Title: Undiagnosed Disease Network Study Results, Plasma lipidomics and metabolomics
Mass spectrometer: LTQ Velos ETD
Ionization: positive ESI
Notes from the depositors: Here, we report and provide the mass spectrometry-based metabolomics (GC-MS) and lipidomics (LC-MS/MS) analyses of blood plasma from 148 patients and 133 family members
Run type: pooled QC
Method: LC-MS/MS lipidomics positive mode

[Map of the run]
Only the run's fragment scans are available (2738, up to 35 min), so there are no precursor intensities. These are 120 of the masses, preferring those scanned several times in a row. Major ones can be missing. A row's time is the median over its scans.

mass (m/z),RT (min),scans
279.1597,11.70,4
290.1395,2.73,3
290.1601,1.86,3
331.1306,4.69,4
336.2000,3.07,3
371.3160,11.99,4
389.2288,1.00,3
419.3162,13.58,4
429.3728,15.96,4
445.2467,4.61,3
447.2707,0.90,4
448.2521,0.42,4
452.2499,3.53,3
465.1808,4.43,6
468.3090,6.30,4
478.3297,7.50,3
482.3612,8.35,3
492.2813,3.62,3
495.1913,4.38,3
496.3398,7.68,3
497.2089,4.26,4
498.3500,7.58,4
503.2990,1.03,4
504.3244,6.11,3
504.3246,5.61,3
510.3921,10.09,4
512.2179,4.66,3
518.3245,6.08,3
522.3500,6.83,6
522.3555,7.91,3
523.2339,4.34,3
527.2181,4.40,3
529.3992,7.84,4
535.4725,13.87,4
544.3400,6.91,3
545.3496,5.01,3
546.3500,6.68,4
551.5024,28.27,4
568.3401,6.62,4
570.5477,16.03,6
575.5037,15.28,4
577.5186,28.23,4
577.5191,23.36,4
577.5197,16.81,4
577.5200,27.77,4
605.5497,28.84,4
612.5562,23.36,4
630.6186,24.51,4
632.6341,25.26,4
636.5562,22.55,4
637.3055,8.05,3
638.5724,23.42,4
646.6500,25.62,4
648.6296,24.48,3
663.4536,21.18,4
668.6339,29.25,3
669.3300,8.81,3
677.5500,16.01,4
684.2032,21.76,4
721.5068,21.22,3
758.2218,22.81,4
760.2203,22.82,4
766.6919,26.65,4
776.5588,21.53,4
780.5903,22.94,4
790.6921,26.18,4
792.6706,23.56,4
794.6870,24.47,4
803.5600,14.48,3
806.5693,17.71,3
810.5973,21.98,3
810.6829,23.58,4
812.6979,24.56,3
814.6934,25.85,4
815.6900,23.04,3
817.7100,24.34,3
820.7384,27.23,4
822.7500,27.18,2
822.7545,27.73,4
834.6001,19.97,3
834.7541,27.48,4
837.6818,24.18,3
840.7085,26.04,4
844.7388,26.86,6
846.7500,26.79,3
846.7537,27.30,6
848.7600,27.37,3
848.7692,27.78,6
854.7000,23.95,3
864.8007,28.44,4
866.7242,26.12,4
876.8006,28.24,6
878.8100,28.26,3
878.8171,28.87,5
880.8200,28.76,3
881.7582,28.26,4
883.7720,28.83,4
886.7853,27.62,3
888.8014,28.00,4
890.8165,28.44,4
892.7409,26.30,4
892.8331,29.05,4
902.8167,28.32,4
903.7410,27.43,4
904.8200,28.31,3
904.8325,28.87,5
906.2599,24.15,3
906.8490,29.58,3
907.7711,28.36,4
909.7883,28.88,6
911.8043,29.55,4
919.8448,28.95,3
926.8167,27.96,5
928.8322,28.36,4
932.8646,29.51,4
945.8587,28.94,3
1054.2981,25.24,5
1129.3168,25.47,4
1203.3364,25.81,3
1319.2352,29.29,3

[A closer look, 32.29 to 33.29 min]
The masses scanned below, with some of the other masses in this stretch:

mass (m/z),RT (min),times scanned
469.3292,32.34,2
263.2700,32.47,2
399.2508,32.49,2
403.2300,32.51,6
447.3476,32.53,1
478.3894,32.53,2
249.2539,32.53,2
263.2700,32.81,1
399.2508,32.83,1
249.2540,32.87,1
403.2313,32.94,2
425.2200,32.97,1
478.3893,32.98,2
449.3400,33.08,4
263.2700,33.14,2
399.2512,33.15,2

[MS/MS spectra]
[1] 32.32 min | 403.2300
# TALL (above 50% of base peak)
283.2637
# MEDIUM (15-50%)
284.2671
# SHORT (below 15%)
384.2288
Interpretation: Ranked ion formulas (unconfirmed): C24H35O3S+, score 0.33. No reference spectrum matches.

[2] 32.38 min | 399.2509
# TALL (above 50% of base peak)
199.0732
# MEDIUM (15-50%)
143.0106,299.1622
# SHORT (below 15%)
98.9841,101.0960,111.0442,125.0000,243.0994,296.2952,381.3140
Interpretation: C18H39O7P, [M+H]+: Tri(butoxyethyl)phosphate or an isomer (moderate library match). CCCCOCCOP(=O)(OCCOCCCC)OCCOCCCC. Belongs to Organic phosphoric acids and derivatives.
Assigned peaks:
- 299.1622 C12H28O6P+
- 243.0994 C8H20O6P+
- 199.0732 C6H16O5P+
- 143.0106 C2H8O5P+
- 125.0000 C2H6O4P+
- 101.0960 C6H13O+
- 98.9841 H4O4P+

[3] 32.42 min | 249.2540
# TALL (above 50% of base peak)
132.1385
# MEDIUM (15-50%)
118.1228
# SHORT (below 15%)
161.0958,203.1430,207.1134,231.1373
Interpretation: By mass alone: 132.1385 C7H18NO+, 118.1228 C6H16NO+. Formula: undetermined. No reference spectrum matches.

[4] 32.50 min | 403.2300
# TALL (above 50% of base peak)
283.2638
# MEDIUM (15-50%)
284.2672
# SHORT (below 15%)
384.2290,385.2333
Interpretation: Ranked ion formulas (unconfirmed): C24H35O3S+, score 0.10. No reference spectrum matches.

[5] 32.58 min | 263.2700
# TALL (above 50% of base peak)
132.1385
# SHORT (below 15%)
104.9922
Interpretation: Best ion formula, uncertain: C14H35N2O2+.
Assigned peaks:
- 132.1385 C7H18NO+

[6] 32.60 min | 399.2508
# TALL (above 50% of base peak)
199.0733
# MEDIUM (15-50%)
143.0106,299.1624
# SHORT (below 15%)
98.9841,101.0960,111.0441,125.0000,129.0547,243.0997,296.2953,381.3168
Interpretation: Level 3: C18H39O7P | [M+H]+ | Tri(butoxyethyl)phosphate or isomer | CCCCOCCOP(=O)(OCCOCCCC)OCCOCCCC. Belongs to Organic acids and derivatives > Organic phosphoric acids and derivatives.
Assigned peaks:
- 299.1624 C12H28O6P+
- 243.0997 C8H20O6P+
- 199.0733 C6H16O5P+
- 143.0106 C2H8O5P+
- 125.0000 C2H6O4P+
- 101.0960 C6H13O+
- 98.9841 H4O4P+

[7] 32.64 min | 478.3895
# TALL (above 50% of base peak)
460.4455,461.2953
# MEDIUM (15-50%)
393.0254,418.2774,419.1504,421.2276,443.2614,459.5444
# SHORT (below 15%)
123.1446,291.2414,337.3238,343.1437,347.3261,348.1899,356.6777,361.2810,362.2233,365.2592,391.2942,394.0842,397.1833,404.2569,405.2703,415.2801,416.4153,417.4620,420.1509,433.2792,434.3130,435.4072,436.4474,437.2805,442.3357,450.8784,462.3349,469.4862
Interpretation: Best ion formula, uncertain: C29H52NO4+. Some main peaks are unassigned, so the spectrum may be mixed.

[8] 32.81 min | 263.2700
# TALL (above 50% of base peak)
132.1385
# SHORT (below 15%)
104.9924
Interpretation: Best ion formula, uncertain: C14H35N2O2+.
Assigned peaks:
- 132.1385 C7H18NO+

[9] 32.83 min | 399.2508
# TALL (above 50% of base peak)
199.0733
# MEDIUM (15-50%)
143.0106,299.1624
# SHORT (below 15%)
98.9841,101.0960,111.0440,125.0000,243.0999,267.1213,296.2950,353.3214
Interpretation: Level 3: C18H39O7P | [M+H]+ | Tri(butoxyethyl)phosphate or isomer | O=P(OCCOCCCC)(OCCOCCCC)OCCOCCCC.
Assigned peaks:
- 299.1624 C12H28O6P+
- 243.0999 C8H20O6P+
- 199.0733 C6H16O5P+
- 143.0106 C2H8O5P+
- 125.0000 C2H6O4P+
- 101.0960 C6H13O+
- 98.9841 H4O4P+

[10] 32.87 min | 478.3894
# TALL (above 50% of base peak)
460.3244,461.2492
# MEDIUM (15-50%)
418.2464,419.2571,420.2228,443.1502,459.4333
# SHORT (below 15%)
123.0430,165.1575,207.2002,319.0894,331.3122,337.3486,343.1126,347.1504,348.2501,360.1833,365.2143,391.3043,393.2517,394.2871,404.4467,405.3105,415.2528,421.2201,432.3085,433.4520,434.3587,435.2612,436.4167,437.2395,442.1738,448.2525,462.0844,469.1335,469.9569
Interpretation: Best ion formula, uncertain: C29H52NO4+. A better scan would help confirm this. Some main peaks are unassigned, so the spectrum may be mixed.

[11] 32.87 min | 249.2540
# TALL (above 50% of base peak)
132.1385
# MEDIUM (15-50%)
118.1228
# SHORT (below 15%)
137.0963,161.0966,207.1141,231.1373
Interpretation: By mass alone: 132.1385 C7H18NO+, 118.1228 C6H16NO+. Formula: undetermined. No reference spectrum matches.

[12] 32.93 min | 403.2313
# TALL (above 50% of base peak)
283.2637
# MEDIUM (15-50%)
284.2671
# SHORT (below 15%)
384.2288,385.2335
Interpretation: Best ion formula, uncertain: C20H35O8+. A better scan would help confirm this.

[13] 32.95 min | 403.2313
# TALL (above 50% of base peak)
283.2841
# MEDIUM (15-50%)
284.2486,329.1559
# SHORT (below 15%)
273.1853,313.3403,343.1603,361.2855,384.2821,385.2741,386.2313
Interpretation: Best ion formula, uncertain: C20H35O8+. A better scan would help confirm this. Some main peaks are unassigned, so the spectrum may be mixed.

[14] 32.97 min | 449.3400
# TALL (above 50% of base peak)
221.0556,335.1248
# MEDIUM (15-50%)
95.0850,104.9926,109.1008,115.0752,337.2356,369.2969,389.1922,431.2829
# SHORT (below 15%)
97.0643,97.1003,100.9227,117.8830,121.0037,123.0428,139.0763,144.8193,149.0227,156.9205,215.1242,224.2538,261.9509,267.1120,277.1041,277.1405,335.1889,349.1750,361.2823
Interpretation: Best ion formula, uncertain: C26H45N2O4+. A better scan would help confirm this.

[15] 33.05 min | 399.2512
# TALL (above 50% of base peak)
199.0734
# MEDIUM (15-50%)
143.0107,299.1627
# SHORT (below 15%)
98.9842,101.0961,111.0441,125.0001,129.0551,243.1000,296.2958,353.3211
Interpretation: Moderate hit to Tri(butoxyethyl)phosphate, CCCCOCCOP(=O)(OCCOCCCC)OCCOCCCC; C18H39O7P as [M+H]+. The formula is firmer than the structure.
Assigned peaks:
- 299.1627 C12H28O6P+
- 243.1000 C8H20O6P+
- 199.0734 C6H16O5P+
- 143.0107 C2H8O5P+
- 125.0001 C2H6O4P+
- 101.0961 C6H13O+
- 98.9842 H4O4P+

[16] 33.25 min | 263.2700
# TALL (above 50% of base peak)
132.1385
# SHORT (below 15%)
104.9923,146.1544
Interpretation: Best ion formula, uncertain: C14H35N2O2+.
Assigned peaks:
- 132.1385 C7H18NO+

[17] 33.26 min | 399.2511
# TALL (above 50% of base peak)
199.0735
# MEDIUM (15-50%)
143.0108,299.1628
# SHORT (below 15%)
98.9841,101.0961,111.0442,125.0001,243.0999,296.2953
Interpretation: [M+H]+ of C18H39O7P. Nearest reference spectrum Tri(butoxyethyl)phosphate, CCCCOCCOP(=O)(OCCOCCCC)OCCOCCCC; the fit is partial, so an isomer is as likely.
Assigned peaks:
- 299.1628 C12H28O6P+
- 243.0999 C8H20O6P+
- 199.0735 C6H16O5P+
- 143.0108 C2H8O5P+
- 125.0001 C2H6O4P+

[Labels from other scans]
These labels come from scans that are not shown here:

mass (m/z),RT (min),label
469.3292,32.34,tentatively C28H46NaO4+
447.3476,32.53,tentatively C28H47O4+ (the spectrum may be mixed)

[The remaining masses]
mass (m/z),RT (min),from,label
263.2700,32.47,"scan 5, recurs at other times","tentatively C14H35N2O2+ (perhaps background, or a peak's tail)"
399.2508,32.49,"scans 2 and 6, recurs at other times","tentatively Tri(butoxyethyl)phosphate or an isomer, C18H39O7P [M+H]+, usually a lab contaminant (perhaps background, or a peak's tail)"
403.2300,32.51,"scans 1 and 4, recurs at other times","unknown (perhaps background, or a peak's tail)"
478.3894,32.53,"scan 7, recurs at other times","tentatively C29H52NO4+ (the spectrum may be mixed) (perhaps background, or a peak's tail)"
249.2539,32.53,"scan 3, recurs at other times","unknown (perhaps background, or a peak's tail)"
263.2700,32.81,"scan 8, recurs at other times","tentatively C14H35N2O2+ (perhaps background, or a peak's tail)"
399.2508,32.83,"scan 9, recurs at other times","tentatively Tri(butoxyethyl)phosphate or an isomer, C18H39O7P [M+H]+, usually a lab contaminant (perhaps background, or a peak's tail)"
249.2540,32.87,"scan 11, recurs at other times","unknown (perhaps background, or a peak's tail)"
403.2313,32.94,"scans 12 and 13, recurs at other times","tentatively C20H35O8+ (perhaps background, or a peak's tail)"
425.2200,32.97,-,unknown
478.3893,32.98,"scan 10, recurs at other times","tentatively C29H52NO4+ (the spectrum may be mixed) (perhaps background, or a peak's tail)"
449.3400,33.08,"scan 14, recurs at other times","tentatively C26H45N2O4+ (perhaps background, or a peak's tail)"
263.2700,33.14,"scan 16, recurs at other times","tentatively C14H35N2O2+ (perhaps background, or a peak's tail)"
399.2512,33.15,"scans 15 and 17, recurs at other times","tentatively Tri(butoxyethyl)phosphate or an isomer, C18H39O7P [M+H]+, usually a lab contaminant (perhaps background, or a peak's tail)"